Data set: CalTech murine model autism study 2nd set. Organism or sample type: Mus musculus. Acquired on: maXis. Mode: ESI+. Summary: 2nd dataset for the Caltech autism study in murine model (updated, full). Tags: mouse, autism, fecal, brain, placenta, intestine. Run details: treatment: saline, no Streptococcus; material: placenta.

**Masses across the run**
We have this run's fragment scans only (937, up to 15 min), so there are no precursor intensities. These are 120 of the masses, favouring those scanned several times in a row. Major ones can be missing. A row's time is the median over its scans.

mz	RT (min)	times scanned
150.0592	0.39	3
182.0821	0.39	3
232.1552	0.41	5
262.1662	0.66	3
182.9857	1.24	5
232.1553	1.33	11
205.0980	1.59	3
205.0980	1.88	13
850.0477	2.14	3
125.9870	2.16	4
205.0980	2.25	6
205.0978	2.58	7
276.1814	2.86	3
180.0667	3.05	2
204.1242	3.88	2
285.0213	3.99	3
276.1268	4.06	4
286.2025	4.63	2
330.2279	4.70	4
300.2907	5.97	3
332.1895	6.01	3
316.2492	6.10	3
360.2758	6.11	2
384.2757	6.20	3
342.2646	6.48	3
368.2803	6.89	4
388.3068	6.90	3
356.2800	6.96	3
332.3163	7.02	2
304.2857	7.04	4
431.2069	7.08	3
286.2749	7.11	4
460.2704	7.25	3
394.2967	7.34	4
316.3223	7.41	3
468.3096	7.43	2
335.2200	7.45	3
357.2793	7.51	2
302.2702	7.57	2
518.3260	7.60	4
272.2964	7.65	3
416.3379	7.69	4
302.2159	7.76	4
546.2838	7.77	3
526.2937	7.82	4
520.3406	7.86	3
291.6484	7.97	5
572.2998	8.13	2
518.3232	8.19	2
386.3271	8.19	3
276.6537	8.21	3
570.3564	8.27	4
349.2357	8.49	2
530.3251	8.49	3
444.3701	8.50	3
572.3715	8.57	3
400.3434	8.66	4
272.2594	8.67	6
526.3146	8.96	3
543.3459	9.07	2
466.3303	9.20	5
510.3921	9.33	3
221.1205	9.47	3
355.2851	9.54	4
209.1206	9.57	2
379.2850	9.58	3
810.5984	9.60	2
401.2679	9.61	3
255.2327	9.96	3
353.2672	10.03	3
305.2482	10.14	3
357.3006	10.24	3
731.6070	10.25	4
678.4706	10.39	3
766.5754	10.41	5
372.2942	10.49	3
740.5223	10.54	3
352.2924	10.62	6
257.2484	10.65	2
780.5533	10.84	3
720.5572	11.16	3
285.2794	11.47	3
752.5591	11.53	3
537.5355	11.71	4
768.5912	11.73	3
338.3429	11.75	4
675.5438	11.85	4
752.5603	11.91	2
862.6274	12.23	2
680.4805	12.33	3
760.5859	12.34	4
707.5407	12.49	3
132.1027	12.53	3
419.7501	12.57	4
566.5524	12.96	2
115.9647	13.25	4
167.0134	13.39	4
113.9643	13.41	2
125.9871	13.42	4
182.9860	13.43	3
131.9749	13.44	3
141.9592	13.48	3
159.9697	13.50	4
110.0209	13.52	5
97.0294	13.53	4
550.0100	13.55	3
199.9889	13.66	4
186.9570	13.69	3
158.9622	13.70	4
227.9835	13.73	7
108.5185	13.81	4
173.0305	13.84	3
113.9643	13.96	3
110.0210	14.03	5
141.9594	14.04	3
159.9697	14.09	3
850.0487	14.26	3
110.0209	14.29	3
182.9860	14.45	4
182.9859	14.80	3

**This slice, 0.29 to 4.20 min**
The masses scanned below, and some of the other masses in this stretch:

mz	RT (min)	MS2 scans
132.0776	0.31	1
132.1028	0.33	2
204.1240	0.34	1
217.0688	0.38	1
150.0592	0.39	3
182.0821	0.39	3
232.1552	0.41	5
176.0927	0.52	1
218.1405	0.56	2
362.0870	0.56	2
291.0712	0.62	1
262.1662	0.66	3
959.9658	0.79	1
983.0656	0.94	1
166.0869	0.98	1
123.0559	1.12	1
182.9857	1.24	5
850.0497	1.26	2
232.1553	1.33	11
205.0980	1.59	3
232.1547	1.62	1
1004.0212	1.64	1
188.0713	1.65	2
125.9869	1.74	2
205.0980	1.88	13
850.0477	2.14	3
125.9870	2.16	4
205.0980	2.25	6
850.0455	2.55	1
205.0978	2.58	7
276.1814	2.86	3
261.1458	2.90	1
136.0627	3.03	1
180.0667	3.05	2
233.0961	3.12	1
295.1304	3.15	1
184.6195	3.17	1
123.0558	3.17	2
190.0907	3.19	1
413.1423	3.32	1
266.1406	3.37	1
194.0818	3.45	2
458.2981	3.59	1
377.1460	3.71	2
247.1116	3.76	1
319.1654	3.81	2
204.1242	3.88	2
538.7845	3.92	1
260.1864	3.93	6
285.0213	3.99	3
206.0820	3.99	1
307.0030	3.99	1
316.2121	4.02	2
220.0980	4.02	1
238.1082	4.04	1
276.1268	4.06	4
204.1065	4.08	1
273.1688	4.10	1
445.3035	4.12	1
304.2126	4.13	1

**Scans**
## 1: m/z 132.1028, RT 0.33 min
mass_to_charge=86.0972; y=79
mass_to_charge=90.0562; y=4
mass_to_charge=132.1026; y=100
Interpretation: Ion C6H14NO2+, likely [M+H]+ of C6H13NO2; structure open. Confidence 0.99. Likely class: Carboxylic acids and derivatives.
Structure candidates for C6H13NO2 [M+H]+, most likely first:
- 2-(propylamino)propanoic acid, CCCNC(C)C(=O)O 0.10
- Leucine, CC(C)CC(N)C(=O)O 0.09
- none of these 0.81

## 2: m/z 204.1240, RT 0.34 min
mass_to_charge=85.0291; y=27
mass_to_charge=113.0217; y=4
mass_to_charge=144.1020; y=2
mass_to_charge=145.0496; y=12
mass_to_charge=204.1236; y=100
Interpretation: The ion is C9H18NO4+. Confidence 1.00.

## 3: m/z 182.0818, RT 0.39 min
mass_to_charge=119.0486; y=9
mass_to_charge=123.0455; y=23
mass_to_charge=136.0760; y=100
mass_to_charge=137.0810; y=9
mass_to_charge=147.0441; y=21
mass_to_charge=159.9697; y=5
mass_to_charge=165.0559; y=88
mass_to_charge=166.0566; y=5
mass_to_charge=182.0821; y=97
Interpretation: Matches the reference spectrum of Tyrosine. Formula C9H11NO3, ion [M+H]+, structure NC(Cc1ccc(O)cc1)C(=O)O.

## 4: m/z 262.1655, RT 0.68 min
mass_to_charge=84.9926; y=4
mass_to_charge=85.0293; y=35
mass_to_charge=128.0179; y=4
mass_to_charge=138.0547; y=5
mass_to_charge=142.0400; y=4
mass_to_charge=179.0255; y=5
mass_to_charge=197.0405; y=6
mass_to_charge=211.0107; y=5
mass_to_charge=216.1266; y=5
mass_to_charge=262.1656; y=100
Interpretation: Ion C12H24NO5+, likely [M+H]+ of C12H23NO5; structure open. A better scan would help confirm this. Confidence 0.77.

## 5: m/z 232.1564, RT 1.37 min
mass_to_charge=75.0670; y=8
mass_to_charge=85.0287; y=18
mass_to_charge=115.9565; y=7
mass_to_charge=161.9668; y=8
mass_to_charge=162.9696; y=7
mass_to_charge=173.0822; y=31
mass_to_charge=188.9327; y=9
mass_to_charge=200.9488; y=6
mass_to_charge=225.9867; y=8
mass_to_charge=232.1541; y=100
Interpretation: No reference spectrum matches. Formula: undetermined. Losses from the precursor: C3H9N to 173.0822. By mass alone: 85.0287 C4H5O2+.

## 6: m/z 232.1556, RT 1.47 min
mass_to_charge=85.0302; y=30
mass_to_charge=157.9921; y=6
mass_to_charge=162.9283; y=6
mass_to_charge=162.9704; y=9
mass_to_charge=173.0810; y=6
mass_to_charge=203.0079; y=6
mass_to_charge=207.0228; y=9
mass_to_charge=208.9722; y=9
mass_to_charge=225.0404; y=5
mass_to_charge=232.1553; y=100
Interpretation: Tentative composition C11H22NO4+.

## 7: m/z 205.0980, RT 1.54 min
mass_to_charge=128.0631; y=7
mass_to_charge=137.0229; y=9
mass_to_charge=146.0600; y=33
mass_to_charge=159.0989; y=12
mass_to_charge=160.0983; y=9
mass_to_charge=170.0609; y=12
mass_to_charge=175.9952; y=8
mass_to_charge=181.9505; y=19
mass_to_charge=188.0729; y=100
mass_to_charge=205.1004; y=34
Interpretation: The ion is C11H13N2O2+. A better scan would help confirm this.

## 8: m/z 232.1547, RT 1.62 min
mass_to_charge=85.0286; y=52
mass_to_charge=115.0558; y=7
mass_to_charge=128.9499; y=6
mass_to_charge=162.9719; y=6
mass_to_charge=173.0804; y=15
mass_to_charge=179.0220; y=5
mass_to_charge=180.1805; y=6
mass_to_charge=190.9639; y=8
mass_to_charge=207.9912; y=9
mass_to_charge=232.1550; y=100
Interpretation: Tentative composition C11H22NO4+. Confidence 0.72.

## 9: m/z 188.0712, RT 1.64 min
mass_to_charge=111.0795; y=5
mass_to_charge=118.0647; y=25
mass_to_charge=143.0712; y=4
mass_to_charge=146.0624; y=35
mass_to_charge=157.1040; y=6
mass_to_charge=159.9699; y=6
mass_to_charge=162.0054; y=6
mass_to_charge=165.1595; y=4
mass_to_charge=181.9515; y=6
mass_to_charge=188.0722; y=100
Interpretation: The ion is C11H10NO2+.

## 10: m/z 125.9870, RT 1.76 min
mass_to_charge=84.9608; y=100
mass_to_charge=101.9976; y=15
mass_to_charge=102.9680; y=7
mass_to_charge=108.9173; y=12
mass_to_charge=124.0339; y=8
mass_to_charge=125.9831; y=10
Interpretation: Likely inorganic or metal-containing ion. Confidence 0.65.

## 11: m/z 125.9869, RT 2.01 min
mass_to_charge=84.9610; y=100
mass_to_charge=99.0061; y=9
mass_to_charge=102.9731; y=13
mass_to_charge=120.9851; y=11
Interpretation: Probably not a sample metabolite as such: calcium adduct ion, CaC3H4NO2+. Confidence 0.65.

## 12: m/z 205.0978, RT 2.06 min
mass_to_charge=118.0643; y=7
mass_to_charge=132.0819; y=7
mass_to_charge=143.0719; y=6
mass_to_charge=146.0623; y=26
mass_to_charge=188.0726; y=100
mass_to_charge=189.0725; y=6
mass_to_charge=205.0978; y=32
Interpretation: The ion is C11H13N2O2+. A better scan would help confirm this.

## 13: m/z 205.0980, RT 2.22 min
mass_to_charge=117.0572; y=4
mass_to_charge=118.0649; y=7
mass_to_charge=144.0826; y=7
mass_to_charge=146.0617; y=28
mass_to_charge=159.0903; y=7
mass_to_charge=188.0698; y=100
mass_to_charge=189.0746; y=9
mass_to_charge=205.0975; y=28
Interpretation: Tentative composition C11H13N2O2+. A better scan would help confirm this.

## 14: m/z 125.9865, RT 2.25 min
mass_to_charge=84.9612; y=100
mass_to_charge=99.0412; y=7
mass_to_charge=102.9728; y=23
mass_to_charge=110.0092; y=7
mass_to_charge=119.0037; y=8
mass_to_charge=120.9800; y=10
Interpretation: Probably not a sample metabolite as such: calcium adduct ion, CaC3H4NO2+. Confidence 0.65.

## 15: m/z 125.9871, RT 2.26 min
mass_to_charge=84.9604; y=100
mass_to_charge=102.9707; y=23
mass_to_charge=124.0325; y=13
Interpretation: Probably not a sample metabolite as such: calcium adduct ion, CaC3H4NO2+. A better scan would help confirm this. Confidence 0.84.

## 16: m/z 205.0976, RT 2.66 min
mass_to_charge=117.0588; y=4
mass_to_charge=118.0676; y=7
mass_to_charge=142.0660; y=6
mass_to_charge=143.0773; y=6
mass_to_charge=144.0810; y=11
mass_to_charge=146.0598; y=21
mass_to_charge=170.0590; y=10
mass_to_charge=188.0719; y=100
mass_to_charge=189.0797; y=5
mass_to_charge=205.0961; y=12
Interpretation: [M+H]+ of C11H12N2O2, probably Tryptophan, NC(Cc1c[nH]c2ccccc12)C(=O)O. Confidence 0.75. Likely class: Indoles and derivatives. A better scan would help confirm this.
Structure candidates for C11H12N2O2 [M+H]+, most likely first:
- Tryptophan, NC(Cc1c[nH]c2ccccc12)C(=O)O 0.75
- 2-(1H-indol-3-ylmethylamino)acetic acid, O=C(O)CNCc1c[nH]c2ccccc12 0.03
- none of these 0.22

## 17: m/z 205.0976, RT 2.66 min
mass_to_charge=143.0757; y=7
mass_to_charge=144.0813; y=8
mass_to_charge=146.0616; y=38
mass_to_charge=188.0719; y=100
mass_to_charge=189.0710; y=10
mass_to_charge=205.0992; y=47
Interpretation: [M+H]+ of C11H12N2O2, probably Tryptophan, NC(Cc1c[nH]c2ccccc12)C(=O)O. Confidence 0.75. Likely class: Indoles and derivatives. A better scan would help confirm this.
Structure candidates for C11H12N2O2 [M+H]+, most likely first:
- Tryptophan, NC(Cc1c[nH]c2ccccc12)C(=O)O 0.75
- 2-(1H-indol-3-ylmethylamino)acetic acid, O=C(O)CNCc1c[nH]c2ccccc12 0.03
- none of these 0.22

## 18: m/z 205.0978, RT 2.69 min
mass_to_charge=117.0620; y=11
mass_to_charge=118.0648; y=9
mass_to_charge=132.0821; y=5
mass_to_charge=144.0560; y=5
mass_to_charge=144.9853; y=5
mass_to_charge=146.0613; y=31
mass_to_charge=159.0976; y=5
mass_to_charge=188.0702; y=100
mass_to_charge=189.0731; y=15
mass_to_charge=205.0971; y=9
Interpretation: The ion is C11H13N2O2+. A better scan would help confirm this.

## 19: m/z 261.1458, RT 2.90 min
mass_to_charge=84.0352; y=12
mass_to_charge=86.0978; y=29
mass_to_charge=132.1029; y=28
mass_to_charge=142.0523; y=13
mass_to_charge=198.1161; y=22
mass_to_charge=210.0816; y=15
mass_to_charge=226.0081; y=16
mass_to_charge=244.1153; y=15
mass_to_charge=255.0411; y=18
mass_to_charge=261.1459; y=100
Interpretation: The ion is C11H21N2O5+. A better scan would help confirm this.

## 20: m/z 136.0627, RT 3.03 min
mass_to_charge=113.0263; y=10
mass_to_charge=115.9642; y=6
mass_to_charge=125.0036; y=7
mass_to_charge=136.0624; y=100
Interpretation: Tentative composition C5H6N5+. A better scan would help confirm this.

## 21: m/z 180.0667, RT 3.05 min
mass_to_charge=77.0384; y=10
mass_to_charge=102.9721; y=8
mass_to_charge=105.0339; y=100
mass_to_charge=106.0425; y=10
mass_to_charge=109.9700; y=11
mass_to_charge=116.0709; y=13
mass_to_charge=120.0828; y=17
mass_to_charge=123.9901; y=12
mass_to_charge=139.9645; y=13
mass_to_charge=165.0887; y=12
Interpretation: The ion is C9H10NO3+. Confidence 1.00.

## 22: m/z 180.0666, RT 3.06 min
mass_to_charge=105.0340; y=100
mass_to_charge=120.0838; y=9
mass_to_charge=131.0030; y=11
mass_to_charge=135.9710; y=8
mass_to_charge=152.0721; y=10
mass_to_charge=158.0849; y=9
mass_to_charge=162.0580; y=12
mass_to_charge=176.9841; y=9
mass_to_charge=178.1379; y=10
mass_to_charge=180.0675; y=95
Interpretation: [M+H]+ of C9H9NO3, probably Hippuric acid, O=C(O)CNC(=O)c1ccccc1. Confidence 0.74. Likely class: Benzene and substituted derivatives. A better scan would help confirm this.
Structure candidates for C9H9NO3 [M+H]+, most likely first:
- Hippuric acid, O=C(O)CNC(=O)c1ccccc1 0.74
- none of these 0.26

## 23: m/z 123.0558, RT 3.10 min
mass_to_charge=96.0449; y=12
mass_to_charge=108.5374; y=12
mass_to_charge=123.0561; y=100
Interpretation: Ion C6H7N2O+, likely [M+H]+ of C6H6N2O; structure open. A better scan would help confirm this. Confidence 0.77.
Structure candidates, most likely first:
- Nicotinamide, NC(=O)c1cccnc1 as [M+H]+ 0.37
- pyridin-1-ium-1-carboxamide, NC(=O)[n+]1ccccc1 as [M]+ 0.03
- none of these 0.60

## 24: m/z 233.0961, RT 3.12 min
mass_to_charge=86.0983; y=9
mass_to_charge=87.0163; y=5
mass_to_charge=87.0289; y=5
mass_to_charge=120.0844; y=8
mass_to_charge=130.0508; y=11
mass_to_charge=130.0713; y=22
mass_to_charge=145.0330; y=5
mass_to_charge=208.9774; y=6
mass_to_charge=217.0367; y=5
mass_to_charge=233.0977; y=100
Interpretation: Tentative composition C9H17N2O3S+. A better scan would help confirm this.

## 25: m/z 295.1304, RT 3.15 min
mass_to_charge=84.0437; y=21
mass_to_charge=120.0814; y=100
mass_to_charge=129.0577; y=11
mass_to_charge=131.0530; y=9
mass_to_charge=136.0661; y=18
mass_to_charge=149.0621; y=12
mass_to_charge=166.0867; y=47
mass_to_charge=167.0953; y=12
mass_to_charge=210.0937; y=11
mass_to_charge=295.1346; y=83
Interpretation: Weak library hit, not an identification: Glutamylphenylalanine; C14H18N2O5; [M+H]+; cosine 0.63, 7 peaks. Formula: undetermined. Losses from the precursor: C5H7NO3 to 166.0867. By mass alone: 120.0814 C8H10N+. Commonly read as 120.0814 (phenylalanine immonium), though other structures fit.

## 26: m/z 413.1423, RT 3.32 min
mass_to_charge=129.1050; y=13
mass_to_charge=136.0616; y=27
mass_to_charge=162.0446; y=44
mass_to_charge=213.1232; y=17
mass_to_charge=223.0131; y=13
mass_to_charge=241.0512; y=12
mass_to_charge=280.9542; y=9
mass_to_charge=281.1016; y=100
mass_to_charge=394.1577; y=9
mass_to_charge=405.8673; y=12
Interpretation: Tentatively N6-Threonylcarbamoyladenosine, CC(O)C(NC(=O)Nc1ncnc2c1ncn2C1OC(CO)C(O)C1O)C(=O)O (C15H20N6O8, [M+H]+). Confidence 0.51. Likely class: Purine nucleosides.
Structure candidates for C15H20N6O8 [M+H]+, most likely first:
- N6-Threonylcarbamoyladenosine, CC(O)C(NC(=O)Nc1ncnc2c1ncn2C1OC(CO)C(O)C1O)C(=O)O 0.51
- CC(O)C(NC(=O)Nc1ncnc2c1ncn2C1(O)COC(CO)C1O)C(=O)O 0.05
- CC(O)C(NC(=O)Nc1ncnc2c1ncn2C1(CO)OCC(O)C1O)C(=O)O 0.05
- none of these 0.39

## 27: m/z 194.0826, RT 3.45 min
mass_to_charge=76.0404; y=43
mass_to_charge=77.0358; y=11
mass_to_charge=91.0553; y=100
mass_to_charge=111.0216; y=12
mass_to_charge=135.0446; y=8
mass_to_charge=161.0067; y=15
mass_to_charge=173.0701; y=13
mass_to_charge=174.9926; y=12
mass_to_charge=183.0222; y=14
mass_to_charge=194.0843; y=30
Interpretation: Tentatively Phenylacetylglycine, O=C(O)CNC(=O)Cc1ccccc1 (C10H11NO3, [M+H]+). A better scan would help confirm this. Confidence 0.58.
Structure candidates for C10H11NO3 [M+H]+, most likely first:
- Phenylacetylglycine, O=C(O)CNC(=O)Cc1ccccc1 0.58
- none of these 0.42

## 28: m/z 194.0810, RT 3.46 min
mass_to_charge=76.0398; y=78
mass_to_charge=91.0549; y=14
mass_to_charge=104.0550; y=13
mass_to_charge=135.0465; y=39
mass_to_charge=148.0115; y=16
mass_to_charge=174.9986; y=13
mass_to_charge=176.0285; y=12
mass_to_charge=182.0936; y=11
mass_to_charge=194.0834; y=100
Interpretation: Tentatively Phenylacetylglycine, O=C(O)CNC(=O)Cc1ccccc1 (C10H11NO3, [M+H]+).

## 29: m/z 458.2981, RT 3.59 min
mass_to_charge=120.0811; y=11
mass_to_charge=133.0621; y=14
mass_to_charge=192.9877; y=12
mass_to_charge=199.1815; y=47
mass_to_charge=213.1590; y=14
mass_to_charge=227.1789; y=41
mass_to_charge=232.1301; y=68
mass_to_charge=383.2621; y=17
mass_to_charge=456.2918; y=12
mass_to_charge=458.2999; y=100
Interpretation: The ion is C21H40N5O6+. A better scan would help confirm this.

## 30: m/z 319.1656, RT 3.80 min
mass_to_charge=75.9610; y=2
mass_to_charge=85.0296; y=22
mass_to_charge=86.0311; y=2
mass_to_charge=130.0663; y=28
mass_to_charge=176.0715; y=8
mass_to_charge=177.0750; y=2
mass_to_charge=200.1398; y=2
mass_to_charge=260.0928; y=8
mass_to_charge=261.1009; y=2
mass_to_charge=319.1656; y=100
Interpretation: Ion C17H23N2O4+, likely [M+H]+ of C17H22N2O4; structure open. Confidence 0.82.
Structure candidates for C17H22N2O4 [M+H]+, most likely first:
- C[N+](C)(C)CC(CC(=O)[O-])OC(=O)Cc1c[nH]c2ccccc12 0.32
- C[N+](C)(C)CC(CC(=O)[O-])OC(=O)Cn1ccc2ccccc21 (in silico) 0.04
- none of these 0.64

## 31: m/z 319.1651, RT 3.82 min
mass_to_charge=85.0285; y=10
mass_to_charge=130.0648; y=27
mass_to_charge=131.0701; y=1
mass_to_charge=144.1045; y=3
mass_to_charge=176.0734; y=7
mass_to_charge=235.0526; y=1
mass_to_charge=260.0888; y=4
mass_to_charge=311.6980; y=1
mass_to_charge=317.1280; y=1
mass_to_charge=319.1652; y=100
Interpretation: Ion C17H23N2O4+, likely [M+H]+ of C17H22N2O4; structure open. A better scan would help confirm this. Confidence 0.76.
Structure candidates for C17H22N2O4 [M+H]+, most likely first:
- C[N+](C)(C)CC(CC(=O)[O-])OC(=O)Cc1c[nH]c2ccccc12 0.26
- C[N+](C)(C)CC(CC(=O)[O-])OC(=O)Cn1ccc2ccccc21 (in silico) 0.03
- none of these 0.71

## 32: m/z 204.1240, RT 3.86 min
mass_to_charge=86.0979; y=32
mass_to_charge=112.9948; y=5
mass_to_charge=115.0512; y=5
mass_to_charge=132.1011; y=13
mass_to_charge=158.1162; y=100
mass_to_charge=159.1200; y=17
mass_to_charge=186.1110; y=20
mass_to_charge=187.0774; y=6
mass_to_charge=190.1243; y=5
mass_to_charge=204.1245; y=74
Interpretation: The ion is C9H18NO4+. A better scan would help confirm this.

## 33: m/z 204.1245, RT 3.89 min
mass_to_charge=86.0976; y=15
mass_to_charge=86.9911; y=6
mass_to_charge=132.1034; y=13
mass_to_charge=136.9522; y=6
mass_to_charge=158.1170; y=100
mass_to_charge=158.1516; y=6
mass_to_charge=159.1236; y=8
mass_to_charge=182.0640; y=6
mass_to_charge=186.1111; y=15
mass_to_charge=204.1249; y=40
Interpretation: The ion is C9H18NO4+. A better scan would help confirm this.

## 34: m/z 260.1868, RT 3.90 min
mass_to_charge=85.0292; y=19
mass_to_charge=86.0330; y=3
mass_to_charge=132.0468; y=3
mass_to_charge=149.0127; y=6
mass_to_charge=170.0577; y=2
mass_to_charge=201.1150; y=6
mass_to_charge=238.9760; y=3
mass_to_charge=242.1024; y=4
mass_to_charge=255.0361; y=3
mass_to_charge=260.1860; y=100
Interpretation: Tentative composition C13H26NO4+.

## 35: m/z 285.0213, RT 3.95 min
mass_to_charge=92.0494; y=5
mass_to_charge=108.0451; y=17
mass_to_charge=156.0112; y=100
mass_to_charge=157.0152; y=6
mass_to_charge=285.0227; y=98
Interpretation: Tentatively Sulfachloropyridazine, Nc1ccc(S(=O)(=O)Nc2ccc(Cl)nn2)cc1 (C10H9ClN4O2S, [M+H]+). Confidence 0.52. Likely class: Benzene and substituted derivatives. A better scan would help confirm this.
Structure candidates for C10H9ClN4O2S [M+H]+, most likely first:
- Sulfachloropyridazine, Nc1ccc(S(=O)(=O)Nc2ccc(Cl)nn2)cc1 0.52
- Sulfaclozine, Nc1ccc(S(=O)(=O)Nc2cncc(Cl)n2)cc1 0.34
- sulfachlorpyrazine, Nc1ccc(S(=O)(=O)Nc2cnc(Cl)cn2)cc1 0.03
- none of these 0.11

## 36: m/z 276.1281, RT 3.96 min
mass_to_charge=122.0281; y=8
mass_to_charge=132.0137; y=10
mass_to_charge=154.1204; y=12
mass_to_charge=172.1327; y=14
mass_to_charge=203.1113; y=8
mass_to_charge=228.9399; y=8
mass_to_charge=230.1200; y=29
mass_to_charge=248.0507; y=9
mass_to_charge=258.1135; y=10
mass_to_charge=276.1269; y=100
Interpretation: Tentative composition C12H22NO4S+. A better scan would help confirm this.

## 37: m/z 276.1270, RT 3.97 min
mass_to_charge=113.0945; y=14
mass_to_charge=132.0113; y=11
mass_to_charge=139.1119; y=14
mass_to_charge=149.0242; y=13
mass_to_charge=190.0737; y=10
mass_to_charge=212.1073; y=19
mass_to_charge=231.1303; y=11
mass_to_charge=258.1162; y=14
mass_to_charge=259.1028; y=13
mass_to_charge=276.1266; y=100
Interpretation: Tentative composition C12H22NO4S+. A better scan would help confirm this.

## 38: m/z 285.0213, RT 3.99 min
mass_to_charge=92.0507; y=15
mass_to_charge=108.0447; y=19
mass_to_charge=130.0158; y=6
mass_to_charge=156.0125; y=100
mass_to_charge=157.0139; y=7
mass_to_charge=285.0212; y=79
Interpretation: [M+H]+ of C10H9ClN4O2S: Sulfachloropyridazine, Nc1ccc(S(=O)(=O)Nc2ccc(Cl)nn2)cc1, or an isomer much like it. Confidence 0.95. Likely class: Benzene and substituted derivatives.
Structure candidates for C10H9ClN4O2S [M+H]+, most likely first:
- Sulfachloropyridazine, Nc1ccc(S(=O)(=O)Nc2ccc(Cl)nn2)cc1 0.46
- Sulfaclozine, Nc1ccc(S(=O)(=O)Nc2cncc(Cl)n2)cc1 0.04
- none of these 0.50

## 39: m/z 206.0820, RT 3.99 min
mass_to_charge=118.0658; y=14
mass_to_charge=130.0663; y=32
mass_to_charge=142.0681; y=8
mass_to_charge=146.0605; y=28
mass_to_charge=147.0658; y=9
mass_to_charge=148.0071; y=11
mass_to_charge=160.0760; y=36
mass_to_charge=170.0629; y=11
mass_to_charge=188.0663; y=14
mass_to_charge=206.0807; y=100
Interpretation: The ion is C11H12NO3+. A better scan would help confirm this.

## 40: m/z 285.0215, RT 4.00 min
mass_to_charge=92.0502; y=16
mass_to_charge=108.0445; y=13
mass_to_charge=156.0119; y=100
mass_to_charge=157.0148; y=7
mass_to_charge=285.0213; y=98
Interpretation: Putatively Sulfachloropyridazine (C10H9ClN4O2S, [M+H]+): c1cc(S(=O)(=O)Nc2ccc(Cl)nn2)ccc1N The isomer Sulfaclozine (Nc1ccc(S(=O)(=O)Nc2cncc(Cl)n2)cc1) fits about as well.

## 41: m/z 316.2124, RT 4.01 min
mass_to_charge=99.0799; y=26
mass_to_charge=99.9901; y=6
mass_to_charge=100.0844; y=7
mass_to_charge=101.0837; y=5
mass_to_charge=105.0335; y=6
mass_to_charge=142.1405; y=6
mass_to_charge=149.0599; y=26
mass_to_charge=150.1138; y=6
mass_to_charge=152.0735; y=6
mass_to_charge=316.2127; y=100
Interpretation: Tentative composition C16H30NO5+. A better scan would help confirm this.

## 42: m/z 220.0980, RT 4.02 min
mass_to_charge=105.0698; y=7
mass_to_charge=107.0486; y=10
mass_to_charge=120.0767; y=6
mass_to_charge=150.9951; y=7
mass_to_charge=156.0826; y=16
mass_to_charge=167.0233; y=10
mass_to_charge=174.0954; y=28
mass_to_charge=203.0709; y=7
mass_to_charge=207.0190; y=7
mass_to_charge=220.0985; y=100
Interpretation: Tentative composition C12H14NO3+.

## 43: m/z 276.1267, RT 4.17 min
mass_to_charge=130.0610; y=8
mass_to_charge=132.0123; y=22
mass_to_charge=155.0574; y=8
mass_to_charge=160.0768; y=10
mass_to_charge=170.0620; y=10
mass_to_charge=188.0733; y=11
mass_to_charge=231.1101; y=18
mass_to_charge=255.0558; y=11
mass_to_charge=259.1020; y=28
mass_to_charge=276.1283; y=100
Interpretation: Tentative composition C12H22NO4S+. A better scan would help confirm this.

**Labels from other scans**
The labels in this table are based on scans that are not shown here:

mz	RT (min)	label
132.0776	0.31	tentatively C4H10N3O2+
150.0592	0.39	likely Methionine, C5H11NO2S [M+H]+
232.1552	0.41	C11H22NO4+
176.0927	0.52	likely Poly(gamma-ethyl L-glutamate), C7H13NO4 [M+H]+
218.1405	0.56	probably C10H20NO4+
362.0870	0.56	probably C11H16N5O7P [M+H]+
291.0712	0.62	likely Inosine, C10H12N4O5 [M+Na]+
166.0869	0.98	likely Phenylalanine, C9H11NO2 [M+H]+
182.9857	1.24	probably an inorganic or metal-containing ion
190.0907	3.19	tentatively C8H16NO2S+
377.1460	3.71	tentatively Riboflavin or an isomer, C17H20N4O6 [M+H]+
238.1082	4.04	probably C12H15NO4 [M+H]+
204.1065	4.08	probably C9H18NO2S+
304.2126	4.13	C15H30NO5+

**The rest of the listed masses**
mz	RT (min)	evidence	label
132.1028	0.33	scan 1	probably C6H13NO2 [M+H]+
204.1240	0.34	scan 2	C9H18NO4+
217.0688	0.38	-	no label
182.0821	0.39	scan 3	putatively Tyrosine, C9H11NO3 [M+H]+
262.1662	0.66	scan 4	probably C12H23NO5 [M+H]+
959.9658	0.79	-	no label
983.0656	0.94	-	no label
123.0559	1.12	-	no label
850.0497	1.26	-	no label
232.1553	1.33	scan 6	tentatively C11H22NO4+
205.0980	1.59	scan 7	probably C11H13N2O2+
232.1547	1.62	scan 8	tentatively C11H22NO4+
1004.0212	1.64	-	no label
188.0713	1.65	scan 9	probably C11H10NO2+
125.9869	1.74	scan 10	probably an inorganic or metal-containing ion
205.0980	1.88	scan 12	probably C11H13N2O2+
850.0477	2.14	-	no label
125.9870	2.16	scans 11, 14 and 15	probably a calcium adduct ion
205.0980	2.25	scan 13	tentatively C11H13N2O2+
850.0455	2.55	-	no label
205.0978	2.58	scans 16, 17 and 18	likely Tryptophan, C11H12N2O2 [M+H]+
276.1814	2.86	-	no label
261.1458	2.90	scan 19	probably C11H21N2O5+
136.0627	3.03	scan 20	tentatively C5H6N5+
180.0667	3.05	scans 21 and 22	likely Hippuric acid, C9H9NO3 [M+H]+
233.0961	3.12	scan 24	tentatively C9H17N2O3S+
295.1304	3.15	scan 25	no label
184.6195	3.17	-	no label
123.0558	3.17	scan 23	probably C6H6N2O [M+H]+
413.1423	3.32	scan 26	tentatively N6-Threonylcarbamoyladenosine, C15H20N6O8 [M+H]+
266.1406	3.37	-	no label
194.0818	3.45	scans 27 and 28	tentatively Phenylacetylglycine, C10H11NO3 [M+H]+
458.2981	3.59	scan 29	probably C21H40N5O6+
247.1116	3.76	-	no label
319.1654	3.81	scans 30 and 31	probably C17H22N2O4 [M+H]+
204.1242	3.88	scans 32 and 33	probably C9H18NO4+
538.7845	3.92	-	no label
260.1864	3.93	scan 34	tentatively C13H26NO4+
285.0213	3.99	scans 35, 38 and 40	Sulfachloropyridazine or an isomer, C10H9ClN4O2S [M+H]+, often an added standard
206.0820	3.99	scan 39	probably C11H12NO3+
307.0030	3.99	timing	probably [M+Na]+ of the molecule that gives 285.0213 (Sulfachloropyridazine or an isomer), often an added standard
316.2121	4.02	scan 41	tentatively C16H30NO5+
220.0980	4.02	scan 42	tentatively C12H14NO3+
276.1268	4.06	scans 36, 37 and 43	tentatively C12H22NO4S+
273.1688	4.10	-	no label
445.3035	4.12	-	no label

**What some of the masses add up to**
- At 3.99 min, 2 masses probably come from one molecule, Sulfachloropyridazine or an isomer (C10H9ClN4O2S), often an added standard: 285.0213 [M+H]+ and 307.0030 [M+Na]+.